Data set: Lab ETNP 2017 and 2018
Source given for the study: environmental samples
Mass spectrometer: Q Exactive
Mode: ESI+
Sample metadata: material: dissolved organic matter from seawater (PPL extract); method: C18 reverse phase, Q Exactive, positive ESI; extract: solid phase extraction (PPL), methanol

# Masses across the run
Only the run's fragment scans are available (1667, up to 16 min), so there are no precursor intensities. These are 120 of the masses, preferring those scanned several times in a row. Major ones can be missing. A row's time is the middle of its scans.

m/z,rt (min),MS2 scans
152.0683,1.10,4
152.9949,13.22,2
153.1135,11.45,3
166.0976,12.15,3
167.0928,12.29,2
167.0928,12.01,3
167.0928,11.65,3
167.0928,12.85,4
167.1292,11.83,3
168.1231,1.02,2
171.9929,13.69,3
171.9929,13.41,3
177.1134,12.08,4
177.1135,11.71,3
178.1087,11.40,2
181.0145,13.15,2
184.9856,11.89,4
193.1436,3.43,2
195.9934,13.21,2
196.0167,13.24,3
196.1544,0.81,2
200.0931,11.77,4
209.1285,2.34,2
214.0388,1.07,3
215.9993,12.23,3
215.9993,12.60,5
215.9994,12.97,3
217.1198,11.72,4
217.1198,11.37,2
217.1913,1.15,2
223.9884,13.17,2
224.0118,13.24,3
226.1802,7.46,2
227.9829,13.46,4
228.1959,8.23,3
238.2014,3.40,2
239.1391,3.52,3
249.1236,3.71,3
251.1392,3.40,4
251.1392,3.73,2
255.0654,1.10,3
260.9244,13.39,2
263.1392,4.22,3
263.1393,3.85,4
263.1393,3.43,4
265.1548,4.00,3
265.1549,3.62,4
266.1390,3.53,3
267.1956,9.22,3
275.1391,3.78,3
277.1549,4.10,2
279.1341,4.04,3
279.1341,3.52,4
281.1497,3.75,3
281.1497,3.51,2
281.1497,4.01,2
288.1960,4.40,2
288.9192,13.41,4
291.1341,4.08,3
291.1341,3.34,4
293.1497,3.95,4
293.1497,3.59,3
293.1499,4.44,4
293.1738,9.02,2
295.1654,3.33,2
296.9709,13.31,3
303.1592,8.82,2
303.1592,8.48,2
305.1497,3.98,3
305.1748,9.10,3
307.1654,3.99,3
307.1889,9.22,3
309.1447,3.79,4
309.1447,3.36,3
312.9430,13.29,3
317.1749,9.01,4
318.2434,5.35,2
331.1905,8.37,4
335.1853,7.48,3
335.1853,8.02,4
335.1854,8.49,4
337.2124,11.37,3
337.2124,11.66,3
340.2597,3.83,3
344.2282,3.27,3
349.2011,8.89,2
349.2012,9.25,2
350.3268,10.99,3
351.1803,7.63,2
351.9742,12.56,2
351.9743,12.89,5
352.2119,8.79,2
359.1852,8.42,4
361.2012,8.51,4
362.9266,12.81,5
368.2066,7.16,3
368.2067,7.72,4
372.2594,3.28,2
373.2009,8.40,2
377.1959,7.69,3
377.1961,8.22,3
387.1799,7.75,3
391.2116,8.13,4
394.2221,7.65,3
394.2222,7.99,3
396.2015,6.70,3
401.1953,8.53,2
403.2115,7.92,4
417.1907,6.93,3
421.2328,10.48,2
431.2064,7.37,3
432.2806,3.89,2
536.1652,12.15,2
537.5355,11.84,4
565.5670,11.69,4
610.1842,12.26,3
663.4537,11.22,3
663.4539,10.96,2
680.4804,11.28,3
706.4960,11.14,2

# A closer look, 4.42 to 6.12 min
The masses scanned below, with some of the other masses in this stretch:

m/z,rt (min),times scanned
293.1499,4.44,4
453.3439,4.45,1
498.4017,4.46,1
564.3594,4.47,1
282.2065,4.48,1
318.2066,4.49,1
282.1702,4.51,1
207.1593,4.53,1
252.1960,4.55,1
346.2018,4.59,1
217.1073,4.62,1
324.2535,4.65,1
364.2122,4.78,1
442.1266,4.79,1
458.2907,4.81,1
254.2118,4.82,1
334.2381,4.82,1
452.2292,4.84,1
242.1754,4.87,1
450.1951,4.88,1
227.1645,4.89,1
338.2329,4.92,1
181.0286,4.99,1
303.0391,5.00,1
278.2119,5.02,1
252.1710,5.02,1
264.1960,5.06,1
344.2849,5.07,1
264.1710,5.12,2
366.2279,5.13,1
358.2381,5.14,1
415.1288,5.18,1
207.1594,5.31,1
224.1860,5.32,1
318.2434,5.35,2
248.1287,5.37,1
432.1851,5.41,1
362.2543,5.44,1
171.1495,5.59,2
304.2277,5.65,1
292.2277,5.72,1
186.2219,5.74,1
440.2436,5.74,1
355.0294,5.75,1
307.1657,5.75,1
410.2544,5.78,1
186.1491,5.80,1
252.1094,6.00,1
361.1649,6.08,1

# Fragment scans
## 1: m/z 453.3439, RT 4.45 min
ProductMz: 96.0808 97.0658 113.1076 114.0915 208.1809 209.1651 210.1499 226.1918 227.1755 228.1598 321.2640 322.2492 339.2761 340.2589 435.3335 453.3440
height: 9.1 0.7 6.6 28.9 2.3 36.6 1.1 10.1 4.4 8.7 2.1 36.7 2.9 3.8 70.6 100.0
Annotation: Composition C24H45N4O4+; not identified further. Estimated probability 0.99.
Peak formulas, by exact mass: 453.3440 C24H45N4O4+ precursor | 435.3335 C24H43N4O3+ (H2O lost) | 340.2589 C18H34N3O3+ (C6H11NO lost) | 339.2761 C18H35N4O2+ (C6H10O2 lost) | 322.2492 C18H32N3O2+ (C6H13NO2 lost) | 228.1598 C12H22NO3+ | 227.1755 C12H23N2O2+ | 226.1918 C12H24N3O+ | 209.1651 C12H21N2O+ | 114.0915 C6H12NO+ | 113.1076 C6H13N2+ | 96.0808 C6H10N+

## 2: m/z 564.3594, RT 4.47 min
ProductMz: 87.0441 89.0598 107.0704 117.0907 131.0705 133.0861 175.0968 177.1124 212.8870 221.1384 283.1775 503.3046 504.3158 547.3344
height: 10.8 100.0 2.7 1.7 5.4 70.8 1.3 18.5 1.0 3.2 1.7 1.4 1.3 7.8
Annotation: [M+NH4]+, C24H50O13, OCCOCCOCCOCCOCCOCCOCCOCCOCCOCCOCCOCCO, dodecaethylene glycol [level 2].
Peak formulas, by exact mass: 547.3344 C24H51O13+ (NH3 lost) | 221.1384 C10H21O5+ | 177.1124 C8H17O4+ | 175.0968 C8H15O4+ | 133.0861 C6H13O3+ | 131.0705 C6H11O3+ | 117.0907 C6H13O2+ | 89.0598 C4H9O2+ | 87.0441 C4H7O2+

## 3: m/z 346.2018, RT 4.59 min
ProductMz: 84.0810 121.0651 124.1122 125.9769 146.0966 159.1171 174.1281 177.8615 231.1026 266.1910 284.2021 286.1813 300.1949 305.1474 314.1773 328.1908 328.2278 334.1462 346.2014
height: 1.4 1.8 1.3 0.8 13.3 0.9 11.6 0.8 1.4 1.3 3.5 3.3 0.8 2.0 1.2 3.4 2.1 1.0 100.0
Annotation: Composition C20H28NO4+; not identified further. Estimated probability 1.00.
Peak formulas, by exact mass: 346.2014 C20H28NO4+ precursor | 328.1908 C20H26NO3+ (H2O lost) | 286.1813 C18H24NO2+ (C2H4O2 lost) | 284.2021 C19H26NO+ (CH2O3 lost) | 266.1910 C19H24N+ (CH4O4 lost) | 231.1026 C14H15O3+ (C6H13NO lost) | 174.1281 C12H16N+ (C8H12O4 lost) | 159.1171 C12H15+ (C8H13NO4 lost) | 146.0966 C10H12N+ | 124.1122 C8H14N+ | 121.0651 C8H9O+ | 84.0810 C5H10N+

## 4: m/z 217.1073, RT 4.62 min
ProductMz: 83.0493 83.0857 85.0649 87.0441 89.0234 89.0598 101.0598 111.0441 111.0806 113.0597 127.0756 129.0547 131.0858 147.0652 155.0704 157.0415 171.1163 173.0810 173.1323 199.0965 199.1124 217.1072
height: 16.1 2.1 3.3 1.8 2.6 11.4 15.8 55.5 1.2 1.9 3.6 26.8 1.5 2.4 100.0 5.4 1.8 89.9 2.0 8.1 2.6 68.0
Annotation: Composition C10H17O5+; not identified further. Estimated probability 0.99.
Peak formulas, by exact mass: 217.1072 C10H17O5+ precursor | 199.0965 C10H15O4+ (H2O lost) | 173.0810 C8H13O4+ (C2H4O lost) | 155.0704 C8H11O3+ (C2H6O2 lost) | 129.0547 C6H9O3+ (C4H8O2 lost) | 111.0441 C6H7O2+ (C4H10O3 lost) | 101.0598 C5H9O2+ (C5H8O3 lost) | 89.0598 C4H9O2+ (C6H8O3 lost) | 83.0493 C5H7O+ (C5H10O4 lost)

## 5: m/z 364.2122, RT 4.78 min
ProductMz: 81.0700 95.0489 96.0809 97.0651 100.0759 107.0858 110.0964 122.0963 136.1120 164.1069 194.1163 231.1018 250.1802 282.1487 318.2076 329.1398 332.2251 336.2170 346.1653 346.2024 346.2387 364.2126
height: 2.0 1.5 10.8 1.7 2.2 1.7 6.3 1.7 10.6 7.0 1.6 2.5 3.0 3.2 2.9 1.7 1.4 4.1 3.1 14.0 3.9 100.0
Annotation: Composition C20H30NO5+; not identified further. Estimated probability 0.99.
Peak formulas, by exact mass: 364.2126 C20H30NO5+ precursor | 346.2024 C20H28NO4+ (H2O lost) | 336.2170 C19H30NO4+ (CO lost) | 318.2076 C19H28NO3+ (CH2O2 lost) | 282.1487 C18H20NO2+ | 250.1802 C15H24NO2+ (C5H6O3 lost) | 231.1018 C14H15O3+ (C6H15NO2 lost) | 164.1069 C10H14NO+ | 136.1120 C9H14N+ | 122.0963 C8H12N+ | 110.0964 C7H12N+ | 107.0858 C8H11+ | 100.0759 C5H10NO+ | 97.0651 C6H9O+ | 96.0809 C6H10N+ | 95.0489 C6H7O+ | 81.0700 C6H9+

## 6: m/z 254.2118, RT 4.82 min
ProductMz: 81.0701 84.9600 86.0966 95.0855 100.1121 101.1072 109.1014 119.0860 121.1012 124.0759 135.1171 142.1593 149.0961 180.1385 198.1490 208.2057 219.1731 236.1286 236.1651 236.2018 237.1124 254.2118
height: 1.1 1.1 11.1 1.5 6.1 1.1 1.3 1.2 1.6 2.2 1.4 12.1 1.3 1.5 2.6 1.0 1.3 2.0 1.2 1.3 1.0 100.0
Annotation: Composition C15H28NO2+; not identified further. Estimated probability 0.99.
Peak formulas, by exact mass: 254.2118 C15H28NO2+ precursor | 236.2018 C15H26NO+ (H2O lost) | 208.2057 C14H26N+ (CH2O2 lost) | 198.1490 C11H20NO2+ (C4H8 lost) | 180.1385 C11H18NO+ (C4H10O lost) | 142.1593 C9H20N+ (C6H8O2 lost) | 135.1171 C10H15+ (C5H13NO2 lost) | 124.0759 C7H10NO+ (C8H18O lost) | 121.1012 C9H13+ (C6H15NO2 lost) | 119.0860 C9H11+ | 109.1014 C8H13+ (C7H15NO2 lost) | 100.1121 C6H14N+ (C9H14O2 lost) | 95.0855 C7H11+ (C8H17NO2 lost) | 86.0966 C5H12N+ (C10H16O2 lost) | 81.0701 C6H9+ (C9H19NO2 lost)

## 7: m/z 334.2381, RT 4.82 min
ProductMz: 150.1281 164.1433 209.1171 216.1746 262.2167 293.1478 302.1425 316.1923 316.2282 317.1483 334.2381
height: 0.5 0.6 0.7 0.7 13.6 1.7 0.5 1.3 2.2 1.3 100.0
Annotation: Composition C20H32NO3+; not identified further. Estimated probability 0.98.
Chance of each structure for C20H31NO3 [M+H]+: ethyl 4-(undecanoylamino)benzoate, CCCCCCCCCCC(=O)Nc1ccc(C(=O)OCC)cc1 (20%) | 1-(2-hydroxy-5-nonylanilino)ethyl prop-2-enoate, C=CC(=O)OC(C)Nc1cc(CCCCCCCCC)ccc1O (3%) | not listed (77%)
Peak formulas, by exact mass: 334.2381 C20H32NO3+ precursor | 316.2282 C20H30NO2+ (H2O lost) | 262.2167 C17H28NO+ (C3H4O2 lost) | 216.1746 C15H22N+ (C5H10O3 lost) | 209.1171 C12H17O3+ (C8H15N lost) | 164.1433 C11H18N+ (C9H14O3 lost)

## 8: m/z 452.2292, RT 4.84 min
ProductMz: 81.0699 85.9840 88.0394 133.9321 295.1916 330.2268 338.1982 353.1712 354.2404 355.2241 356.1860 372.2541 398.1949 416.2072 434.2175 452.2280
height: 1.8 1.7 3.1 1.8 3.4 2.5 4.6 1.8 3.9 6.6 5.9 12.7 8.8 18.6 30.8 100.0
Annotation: Neutral losses: 2 H2O to 416.2072. Candidate ion formulas, none certain: C23H34NO8+, score 0.73. If right, neutral C23H33NO8, [M+H]+. If C23H34NO8+: peaks explained: 434.2175 C23H32NO7+, 416.2072 C23H30NO6+, 356.1860 C21H26NO4+, 295.1916 C17H27O4+, 88.0394 C3H6NO2+, 81.0699 C6H9+.

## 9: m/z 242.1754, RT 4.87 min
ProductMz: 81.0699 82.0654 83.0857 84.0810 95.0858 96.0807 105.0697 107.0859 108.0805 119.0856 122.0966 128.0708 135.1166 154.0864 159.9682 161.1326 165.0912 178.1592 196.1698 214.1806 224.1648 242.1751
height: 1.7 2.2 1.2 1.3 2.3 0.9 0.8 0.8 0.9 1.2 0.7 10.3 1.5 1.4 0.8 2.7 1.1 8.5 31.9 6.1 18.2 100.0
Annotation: Likely formula C13H23NO3 ([M+H]+, ion C13H24NO3+). Estimated probability 0.75.
Peak formulas, by exact mass: 242.1751 C13H24NO3+ precursor | 224.1648 C13H22NO2+ (H2O lost) | 214.1806 C12H24NO2+ (CO lost) | 196.1698 C12H22NO+ (CH2O2 lost) | 178.1592 C12H20N+ (CH2O2 + H2O lost) | 161.1326 C12H17+ | 154.0864 C8H12NO2+ (C5H12O lost) | 135.1166 C10H15+ (C3H9NO3 lost) | 128.0708 C6H10NO2+ (C7H14O lost) | 95.0858 C7H11+ (C6H13NO3 lost) | 84.0810 C5H10N+ (C8H14O3 lost) | 82.0654 C5H8N+ (C8H16O3 lost) | 81.0699 C6H9+ (C7H15NO3 lost)

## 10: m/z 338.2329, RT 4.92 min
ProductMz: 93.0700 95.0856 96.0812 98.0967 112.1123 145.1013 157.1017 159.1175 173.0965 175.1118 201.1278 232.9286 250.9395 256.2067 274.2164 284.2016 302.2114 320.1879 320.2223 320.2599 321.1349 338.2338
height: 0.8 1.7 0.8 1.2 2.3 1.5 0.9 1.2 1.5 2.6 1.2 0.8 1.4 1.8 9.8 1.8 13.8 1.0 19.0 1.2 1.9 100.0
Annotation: Likely formula C19H31NO4 ([M+H]+, ion C19H32NO4+). Estimated probability 0.71.
Peak formulas, by exact mass: 338.2338 C19H32NO4+ precursor | 320.2223 C19H30NO3+ (H2O lost) | 302.2114 C19H28NO2+ (2 H2O lost) | 284.2016 C19H26NO+ (3 H2O lost) | 274.2164 C18H28NO+ (CH2O2 + H2O lost) | 256.2067 C18H26N+ | 175.1118 C12H15O+ (C7H17NO3 lost) | 173.0965 C12H13O+ | 159.1175 C12H15+ (C7H17NO4 lost) | 157.1017 C12H13+ | 145.1013 C11H13+ (C8H19NO4 lost) | 112.1123 C7H14N+ | 98.0967 C6H12N+ | 96.0812 C6H10N+ | 95.0856 C7H11+ | 93.0700 C7H9+

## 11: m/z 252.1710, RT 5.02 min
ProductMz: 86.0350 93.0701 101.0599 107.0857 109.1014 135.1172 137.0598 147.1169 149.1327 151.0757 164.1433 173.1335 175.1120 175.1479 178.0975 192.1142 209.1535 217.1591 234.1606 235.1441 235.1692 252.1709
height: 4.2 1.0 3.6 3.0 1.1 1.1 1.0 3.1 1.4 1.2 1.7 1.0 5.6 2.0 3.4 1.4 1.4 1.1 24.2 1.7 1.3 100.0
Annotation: Likely formula C13H21N3O2 ([M+H]+, ion C13H22N3O2+). Estimated probability 0.98.
Peak formulas, by exact mass: 252.1709 C13H22N3O2+ precursor | 235.1441 C13H19N2O2+ (NH3 lost) | 234.1606 C13H20N3O+ (H2O lost) | 192.1142 C10H14N3O+ (C3H8O lost) | 178.0975 C9H12N3O+ (C4H10O lost) | 175.1120 C12H15O+ (CH7N3O lost) | 164.1433 C11H18N+ (C2H4N2O2 lost) | 151.0757 C9H11O2+ (C4H11N3 lost) | 149.1327 C11H17+ (C2H5N3O2 lost) | 147.1169 C11H15+ (C2H7N3O2 lost) | 137.0598 C8H9O2+ (C5H13N3 lost) | 135.1172 C10H15+ (C3H7N3O2 lost) | 109.1014 C8H13+ (C5H9N3O2 lost) | 107.0857 C8H11+ (C5H11N3O2 lost) | 101.0599 C5H9O2+ (C8H13N3 lost) | 93.0701 C7H9+ (C6H13N3O2 lost)

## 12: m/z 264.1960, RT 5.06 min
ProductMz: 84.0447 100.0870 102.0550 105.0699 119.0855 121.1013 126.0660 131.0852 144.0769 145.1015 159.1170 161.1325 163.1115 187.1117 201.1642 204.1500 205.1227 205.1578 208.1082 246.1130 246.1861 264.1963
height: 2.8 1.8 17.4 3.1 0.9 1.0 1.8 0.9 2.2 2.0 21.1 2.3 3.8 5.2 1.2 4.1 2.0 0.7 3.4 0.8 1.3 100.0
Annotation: Composition C16H26NO2+; not identified further. Estimated probability 1.00.
Peak formulas, by exact mass: 264.1963 C16H26NO2+ precursor | 246.1861 C16H24NO+ (H2O lost) | 205.1227 C13H17O2+ (C3H9N lost) | 201.1642 C15H21+ (CH5NO2 lost) | 187.1117 C13H15O+ | 163.1115 C11H15O+ (C5H11NO lost) | 161.1325 C12H17+ (C4H9NO2 lost) | 159.1170 C12H15+ (C4H11NO2 lost) | 145.1015 C11H13+ (C5H13NO2 lost) | 131.0852 C10H11+ (C6H15NO2 lost) | 121.1013 C9H13+ (C7H13NO2 lost) | 119.0855 C9H11+ (C7H15NO2 lost) | 105.0699 C8H9+ (C8H17NO2 lost) | 102.0550 C4H8NO2+ (C12H18 lost) | 84.0447 C4H6NO+ (C12H20O lost)

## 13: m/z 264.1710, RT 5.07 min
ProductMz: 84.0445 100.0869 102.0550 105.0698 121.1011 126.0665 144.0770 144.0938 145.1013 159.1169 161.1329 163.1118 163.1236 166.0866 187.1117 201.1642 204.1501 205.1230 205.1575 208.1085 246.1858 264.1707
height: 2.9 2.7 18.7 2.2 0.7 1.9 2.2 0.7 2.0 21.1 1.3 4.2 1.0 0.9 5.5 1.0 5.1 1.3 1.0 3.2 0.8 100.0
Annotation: Composition C14H22N3O2+; not identified further. Another ion of the same compound would help confirm this. Estimated probability 0.96.
Peak formulas, by exact mass: 264.1707 C14H22N3O2+ precursor | 208.1085 C10H14N3O2+ (C4H8 lost) | 205.1230 C13H17O2+ (CH5N3 lost) | 204.1501 C12H18N3+ (C2H4O2 lost) | 187.1117 C13H15O+ (CH7N3O lost) | 166.0866 C9H12NO2+ (C5H10N2 lost) | 163.1236 C10H15N2+ (C4H7NO2 lost) | 163.1118 C11H15O+ (C3H7N3O lost) | 161.1329 C12H17+ (C2H5N3O2 lost) | 159.1169 C12H15+ (C2H7N3O2 lost) | 145.1013 C11H13+ (C3H9N3O2 lost) | 144.0770 C5H10N3O2+ (C9H12 lost) | 126.0665 C5H8N3O+ (C9H14O lost) | 105.0698 C8H9+ (C6H13N3O2 lost) | 102.0550 C4H8NO2+ (C10H14N2 lost) | 100.0869 C4H10N3+ (C10H12O2 lost) | 84.0445 C4H6NO+ (C10H16N2O lost)

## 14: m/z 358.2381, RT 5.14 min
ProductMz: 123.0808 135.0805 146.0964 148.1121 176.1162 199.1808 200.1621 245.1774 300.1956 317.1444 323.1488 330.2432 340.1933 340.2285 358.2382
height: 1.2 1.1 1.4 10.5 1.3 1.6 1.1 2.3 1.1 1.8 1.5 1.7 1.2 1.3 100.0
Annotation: Ion formula probably C22H32NO3+. Estimated probability 0.81.
Chance of each structure for C22H31NO3 [M+H]+: C=CCCOCC(C)C1(CC=C)OC(c2ccccc2)C(C)N(C)C1=O (14%) | Songorine, C=C1C2CC3(C1O)C1CC4C5(C)CCC(O)C4(C1N(CC)C5)C3CC2=O (7%) | O=C(O)c1ccc2c(c1)CCCCN2C(=O)CCCCC1CCCCC1 (3%) | not listed (76%)
Peak formulas, by exact mass: 358.2382 C22H32NO3+ precursor | 340.2285 C22H30NO2+ (H2O lost) | 330.2432 C21H32NO2+ (CO lost) | 300.1956 C19H26NO2+ (C3H6O lost) | 245.1774 C16H23NO+• | 148.1121 C10H14N+ | 146.0964 C10H12N+ | 135.0805 C9H11O+ | 123.0808 C8H11O+

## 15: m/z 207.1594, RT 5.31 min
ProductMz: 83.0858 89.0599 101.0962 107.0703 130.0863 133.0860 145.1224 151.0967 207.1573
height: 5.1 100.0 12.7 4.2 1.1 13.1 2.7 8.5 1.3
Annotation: Composition C10H23O4+; not identified further. Estimated probability 1.00.
Peak formulas, by exact mass: 207.1573 C10H23O4+ precursor | 151.0967 C6H15O4+ (C4H8 lost) | 133.0860 C6H13O3+ (C4H10O lost) | 107.0703 C4H11O3+ (C6H12O lost) | 101.0962 C6H13O+ (C4H10O3 lost) | 89.0599 C4H9O2+ (C6H14O2 lost) | 83.0858 C6H11+

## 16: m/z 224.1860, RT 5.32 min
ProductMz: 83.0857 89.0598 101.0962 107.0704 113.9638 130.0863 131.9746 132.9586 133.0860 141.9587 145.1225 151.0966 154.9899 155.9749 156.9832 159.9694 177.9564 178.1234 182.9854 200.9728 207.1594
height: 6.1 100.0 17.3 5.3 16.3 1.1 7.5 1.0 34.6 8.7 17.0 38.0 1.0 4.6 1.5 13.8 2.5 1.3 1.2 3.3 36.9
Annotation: Triethylene glycol monobutyl ether, CCCCOCCOCCOCCO; C10H22O4, [M+NH4]+. No standard was run. Estimated probability 0.99.
Chance of each structure for C10H22O4 [M+NH4]+: Triethylene glycol monobutyl ether, CCCCOCCOCCOCCO (99%) | not listed (1%)
Peak formulas, by exact mass: 207.1594 C10H23O4+ (NH3 lost) | 151.0966 C6H15O4+ (C4H11N lost) | 145.1225 C8H17O2+ | 107.0704 C4H11O3+ (C6H15NO lost) | 101.0962 C6H13O+ | 89.0598 C4H9O2+ | 83.0857 C6H11+

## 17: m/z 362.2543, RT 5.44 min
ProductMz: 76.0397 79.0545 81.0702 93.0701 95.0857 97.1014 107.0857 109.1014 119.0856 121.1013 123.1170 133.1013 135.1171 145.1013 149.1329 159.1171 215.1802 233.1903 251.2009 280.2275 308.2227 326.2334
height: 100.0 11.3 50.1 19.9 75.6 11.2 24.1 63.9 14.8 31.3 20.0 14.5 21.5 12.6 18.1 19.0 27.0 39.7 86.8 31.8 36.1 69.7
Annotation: Likely formula C18H35NO6 ([M+H]+, ion C18H36NO6+). Estimated probability 0.99.
Chance of each structure for C18H35NO6 [M+H]+: O=C(O)CNC(=O)CCCCCCCC(O)C(O)CCCCCCO (in silico) (16%) | not listed (84%)
Peak formulas, by exact mass: 326.2334 C18H32NO4+ (2 H2O lost) | 308.2227 C18H30NO3+ (3 H2O lost) | 280.2275 C17H30NO2+ | 251.2009 C16H27O2+ | 233.1903 C16H25O+ | 215.1802 C16H23+ | 159.1171 C12H15+ | 149.1329 C11H17+ | 145.1013 C11H13+ | 135.1171 C10H15+ | 133.1013 C10H13+ | 123.1170 C9H15+ | 121.1013 C9H13+ | 119.0856 C9H11+ | 109.1014 C8H13+ | 107.0857 C8H11+ | 97.1014 C7H13+ | 95.0857 C7H11+ | 93.0701 C7H9+ | 81.0702 C6H9+ | 79.0545 C6H7+ | 76.0397 C2H6NO2+

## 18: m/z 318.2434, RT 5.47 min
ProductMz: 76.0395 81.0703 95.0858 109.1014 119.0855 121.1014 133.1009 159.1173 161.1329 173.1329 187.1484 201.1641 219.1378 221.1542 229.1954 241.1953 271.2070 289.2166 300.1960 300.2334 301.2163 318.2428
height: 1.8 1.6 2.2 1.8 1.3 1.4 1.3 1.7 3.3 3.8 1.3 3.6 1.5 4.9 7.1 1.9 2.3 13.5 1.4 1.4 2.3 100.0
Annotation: Likely formula C20H31NO2 ([M+H]+, ion C20H32NO2+). Estimated probability 0.78.
Peak formulas, by exact mass: 318.2428 C20H32NO2+ precursor | 301.2163 C20H29O2+ (NH3 lost) | 300.2334 C20H30NO+ (H2O lost) | 289.2166 C19H29O2+ (CH3N lost) | 241.1953 C18H25+ (C2H7NO2 lost) | 229.1954 C17H25+ (C3H7NO2 lost) | 221.1542 C14H21O2+ (C6H11N lost) | 219.1378 C14H19O2+ (C6H13N lost) | 201.1641 C15H21+ (C5H11NO2 lost) | 187.1484 C14H19+ (C6H13NO2 lost) | 173.1329 C13H17+ (C7H15NO2 lost) | 161.1329 C12H17+ (C8H15NO2 lost) | 159.1173 C12H15+ (C8H17NO2 lost) | 133.1009 C10H13+ (C10H19NO2 lost) | 121.1014 C9H13+ (C11H19NO2 lost) | 119.0855 C9H11+ (C11H21NO2 lost) | 109.1014 C8H13+ | 95.0858 C7H11+ | 81.0703 C6H9+ | 76.0395 C2H6NO2+

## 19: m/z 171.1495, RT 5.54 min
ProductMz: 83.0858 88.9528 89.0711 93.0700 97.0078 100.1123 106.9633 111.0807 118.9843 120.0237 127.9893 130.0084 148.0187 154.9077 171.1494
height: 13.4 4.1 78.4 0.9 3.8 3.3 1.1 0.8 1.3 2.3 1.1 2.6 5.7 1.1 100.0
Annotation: Likely formula C9H18N2O ([M+H]+, ion C9H19N2O+). Estimated probability 0.93.
Chance of each structure for C9H18N2O [M+H]+: 2-amino-N-cyclohexylpropanamide, CC(N)C(=O)NC1CCCCC1 (8%) | 2-(methylamino)-N-(1-methylcyclopentyl)acetamide, CNCC(=O)NC1(C)CCCC1 (4%) | 1-Cyclohexyl-3-ethylurea, CCNC(=O)NC1CCCCC1 (4%) | not listed (84%)
Peak formulas, by exact mass: 171.1494 C9H19N2O+ precursor | 100.1123 C6H14N+ (C3H5NO lost) | 89.0711 C3H9N2O+ (C6H10 lost) | 83.0858 C6H11+ (C3H8N2O lost)

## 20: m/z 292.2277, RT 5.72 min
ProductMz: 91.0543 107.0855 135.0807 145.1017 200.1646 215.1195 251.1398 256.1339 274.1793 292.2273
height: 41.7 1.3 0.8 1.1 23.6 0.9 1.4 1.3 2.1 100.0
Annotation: Likely formula C18H30NO2 ([M]+, ion C18H30NO2+). Estimated probability 0.93.
Chance of each structure for C18H30NO2 [M]+: C[N+](C)(CCCCCCCCC(=O)O)Cc1ccccc1 (in silico) (21%) | not listed (79%)
Peak formulas, by exact mass: 292.2273 C18H30NO2+ precursor | 200.1646 C11H22NO2+ (C7H8 lost) | 91.0543 C7H7+

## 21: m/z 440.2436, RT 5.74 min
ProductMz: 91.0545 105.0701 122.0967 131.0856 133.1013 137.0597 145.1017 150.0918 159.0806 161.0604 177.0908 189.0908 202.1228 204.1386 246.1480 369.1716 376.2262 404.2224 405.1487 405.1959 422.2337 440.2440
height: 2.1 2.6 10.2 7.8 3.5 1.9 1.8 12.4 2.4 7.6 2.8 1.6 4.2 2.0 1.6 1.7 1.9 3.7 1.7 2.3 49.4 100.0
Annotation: Composition C26H34NO5+; not identified further. Estimated probability 1.00.
Peak formulas, by exact mass: 440.2440 C26H34NO5+ precursor | 422.2337 C26H32NO4+ (H2O lost) | 404.2224 C26H30NO3+ (2 H2O lost) | 204.1386 C13H18NO+ | 202.1228 C13H16NO+ | 177.0908 C11H13O2+ | 161.0604 C10H9O2+ | 159.0806 C11H11O+ | 150.0918 C9H12NO+ | 133.1013 C10H13+ | 131.0856 C10H11+ | 122.0967 C8H12N+ | 105.0701 C8H9+ | 91.0545 C7H7+

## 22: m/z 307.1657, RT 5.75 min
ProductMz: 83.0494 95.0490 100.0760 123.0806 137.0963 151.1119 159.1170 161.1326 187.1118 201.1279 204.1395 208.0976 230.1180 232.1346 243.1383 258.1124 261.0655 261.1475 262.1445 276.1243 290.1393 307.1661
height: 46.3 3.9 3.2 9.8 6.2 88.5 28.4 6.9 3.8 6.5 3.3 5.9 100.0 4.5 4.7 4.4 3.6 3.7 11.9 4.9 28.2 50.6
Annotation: Composition C16H23N2O4+; not identified further. Estimated probability 0.96.
Peak formulas, by exact mass: 307.1661 C16H23N2O4+ precursor | 290.1393 C16H20NO4+ (NH3 lost) | 276.1243 C15H18NO4+ (CH5N lost) | 262.1445 C15H20NO3+ (CH3NO lost) | 258.1124 C15H16NO3+ | 230.1180 C14H16NO2+ (C2H7NO2 lost) | 208.0976 C11H14NO3+ (C5H9NO lost) | 201.1279 C14H17O+ (C2H6N2O3 lost) | 161.1326 C12H17+ (C4H6N2O4 lost) | 159.1170 C12H15+ (C4H8N2O4 lost) | 151.1119 C10H15O+ (C6H8N2O3 lost) | 137.0963 C9H13O+ (C7H10N2O3 lost) | 123.0806 C8H11O+ (C8H12N2O3 lost) | 83.0494 C5H7O+

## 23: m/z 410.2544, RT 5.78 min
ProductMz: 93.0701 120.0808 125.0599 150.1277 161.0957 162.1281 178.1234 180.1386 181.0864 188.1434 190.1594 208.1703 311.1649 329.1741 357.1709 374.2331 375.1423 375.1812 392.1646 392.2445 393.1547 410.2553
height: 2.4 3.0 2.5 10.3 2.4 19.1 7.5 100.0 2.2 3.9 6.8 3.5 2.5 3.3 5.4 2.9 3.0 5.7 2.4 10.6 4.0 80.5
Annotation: Ion formula probably C22H36NO6+. Estimated probability 0.51.
Peak formulas, by exact mass: 410.2553 C22H36NO6+ precursor | 392.2445 C22H34NO5+ (H2O lost) | 190.1594 C13H20N+ | 180.1386 C11H18NO+ | 178.1234 C11H16NO+ | 162.1281 C11H16N+ | 150.1277 C10H16N+

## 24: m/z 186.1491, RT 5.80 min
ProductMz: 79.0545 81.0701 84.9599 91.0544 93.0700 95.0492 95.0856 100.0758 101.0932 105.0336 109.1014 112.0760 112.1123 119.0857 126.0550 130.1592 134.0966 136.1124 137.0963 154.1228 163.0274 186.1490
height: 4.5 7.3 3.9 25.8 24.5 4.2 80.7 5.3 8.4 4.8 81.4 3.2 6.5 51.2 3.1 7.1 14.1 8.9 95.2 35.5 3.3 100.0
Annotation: Composition C10H20NO2+; not identified further. Estimated probability 1.00.
Peak formulas, by exact mass: 186.1490 C10H20NO2+ precursor | 154.1228 C9H16NO+ (CH4O lost) | 137.0963 C9H13O+ | 136.1124 C9H14N+ | 134.0966 C9H12N+ | 130.1592 C8H20N+ (C2O2 lost) | 119.0857 C9H11+ | 112.1123 C7H14N+ (C3H6O2 lost) | 109.1014 C8H13+ (C2H7NO2 lost) | 100.0758 C5H10NO+ (C5H10O lost) | 95.0856 C7H11+ (C3H9NO2 lost) | 95.0492 C6H7O+ | 93.0700 C7H9+ | 91.0544 C7H7+ | 81.0701 C6H9+ (C4H11NO2 lost) | 79.0545 C6H7+

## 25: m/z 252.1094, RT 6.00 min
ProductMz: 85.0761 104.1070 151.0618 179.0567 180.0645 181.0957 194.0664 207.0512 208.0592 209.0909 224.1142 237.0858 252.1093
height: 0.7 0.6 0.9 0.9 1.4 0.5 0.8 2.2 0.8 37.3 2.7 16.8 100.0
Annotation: Ion formula probably C10H14N5O3+. Estimated probability 0.69.
Peak formulas, by exact mass: 252.1093 C10H14N5O3+ precursor | 237.0858 C9H11N5O3+• | 224.1142 C9H14N5O2+ (CO lost) | 209.0909 C8H11N5O2+• | 207.0512 C8H7N4O3+ (C2H7N lost)

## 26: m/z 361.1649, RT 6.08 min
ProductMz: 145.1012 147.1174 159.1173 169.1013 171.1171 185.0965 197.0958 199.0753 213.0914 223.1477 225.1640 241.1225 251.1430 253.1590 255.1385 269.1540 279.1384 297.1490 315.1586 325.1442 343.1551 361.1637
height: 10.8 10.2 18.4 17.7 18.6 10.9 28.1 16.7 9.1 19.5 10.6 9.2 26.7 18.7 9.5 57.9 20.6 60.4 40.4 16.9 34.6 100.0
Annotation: Likely formula C20H24O6 ([M+H]+, ion C20H25O6+). Estimated probability 0.72.
Chance of each structure for C20H24O6 [M+H]+: C=C1C2CC3OC(=O)C4C(C)(C)CCC5OC(=O)C(C2)(C1O)C3C54C=O (5%) | C=C1CCC2C3(C)CCCC24C(OC3=O)OC(C2=CC(=O)OC2O)CC14 (5%) | not listed (90%)
Peak formulas, by exact mass: 361.1637 C20H25O6+ precursor | 343.1551 C20H23O5+ (H2O lost) | 325.1442 C20H21O4+ (2 H2O lost) | 315.1586 C19H23O4+ (CH2O2 lost) | 297.1490 C19H21O3+ (CH2O2 + H2O lost) | 279.1384 C19H19O2+ | 269.1540 C18H21O2+ (C2H4O4 lost) | 255.1385 C17H19O2+ (C3H6O4 lost) | 253.1590 C18H21O+ (C2H4O5 lost) | 251.1430 C18H19O+ (C2H6O5 lost) | 241.1225 C16H17O2+ (C4H8O4 lost) | 225.1640 C17H21+ (C3H4O6 lost) | 223.1477 C17H19+ (C3H6O6 lost) | 213.0914 C14H13O2+ (C6H12O4 lost) | 199.0753 C13H11O2+ (C7H14O4 lost) | 197.0958 C14H13O+ (C6H12O5 lost) | 185.0965 C13H13O+ (C7H12O5 lost) | 171.1171 C13H15+ (C7H10O6 lost) | 169.1013 C13H13+ (C7H12O6 lost) | 159.1173 C12H15+ | 147.1174 C11H15+ | 145.1012 C11H13+

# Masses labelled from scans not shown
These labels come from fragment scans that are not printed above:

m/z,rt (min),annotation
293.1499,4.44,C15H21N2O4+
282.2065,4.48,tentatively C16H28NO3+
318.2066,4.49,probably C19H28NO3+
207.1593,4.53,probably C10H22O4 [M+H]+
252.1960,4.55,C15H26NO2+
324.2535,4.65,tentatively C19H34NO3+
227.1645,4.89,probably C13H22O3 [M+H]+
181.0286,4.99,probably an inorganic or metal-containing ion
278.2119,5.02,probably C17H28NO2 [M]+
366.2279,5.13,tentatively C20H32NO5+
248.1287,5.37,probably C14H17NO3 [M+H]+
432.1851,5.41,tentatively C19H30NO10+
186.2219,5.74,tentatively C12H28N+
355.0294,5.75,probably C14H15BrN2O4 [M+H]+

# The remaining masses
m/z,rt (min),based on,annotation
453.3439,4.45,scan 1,C24H45N4O4+
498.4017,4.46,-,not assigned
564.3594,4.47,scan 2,"putatively dodecaethylene glycol, C24H50O13 [M+NH4]+, usually a lab contaminant"
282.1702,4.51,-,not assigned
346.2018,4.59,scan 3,C20H28NO4+
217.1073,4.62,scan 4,C10H17O5+
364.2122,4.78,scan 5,C20H30NO5+
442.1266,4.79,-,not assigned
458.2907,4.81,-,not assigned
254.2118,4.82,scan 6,C15H28NO2+
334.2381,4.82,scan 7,C20H32NO3+
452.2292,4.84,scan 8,not assigned
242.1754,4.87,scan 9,probably C13H23NO3 [M+H]+
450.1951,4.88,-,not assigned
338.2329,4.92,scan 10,probably C19H31NO4 [M+H]+
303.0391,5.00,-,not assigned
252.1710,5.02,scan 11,probably C13H21N3O2 [M+H]+
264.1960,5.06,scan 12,C16H26NO2+
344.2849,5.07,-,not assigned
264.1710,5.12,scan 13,probably C14H22N3O2+
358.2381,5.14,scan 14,tentatively C22H32NO3+
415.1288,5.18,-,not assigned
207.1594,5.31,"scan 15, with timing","probably [M+H]+ of the molecule that gives 224.1860 (Triethylene glycol monobutyl ether), usually a lab contaminant"
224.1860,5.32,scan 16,"Triethylene glycol monobutyl ether, C10H22O4 [M+NH4]+, usually a lab contaminant"
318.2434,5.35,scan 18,probably C20H31NO2 [M+H]+
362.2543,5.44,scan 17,probably C18H35NO6 [M+H]+
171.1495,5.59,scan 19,probably C9H18N2O [M+H]+
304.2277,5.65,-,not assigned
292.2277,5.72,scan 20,probably C18H30NO2 [M]+
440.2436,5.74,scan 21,C26H34NO5+
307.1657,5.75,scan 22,C16H23N2O4+
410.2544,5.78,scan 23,tentatively C22H36NO6+
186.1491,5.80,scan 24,C10H20NO2+
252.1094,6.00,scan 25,tentatively C10H14N5O3+
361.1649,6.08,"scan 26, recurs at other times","probably C20H24O6 [M+H]+ (perhaps background, or a peak's tail)"

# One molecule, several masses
- At 5.32 min, 2 masses probably come from one molecule, Triethylene glycol monobutyl ether (C10H22O4), usually a lab contaminant: 224.1860 [M+NH4]+ and 207.1594 [M+H]+.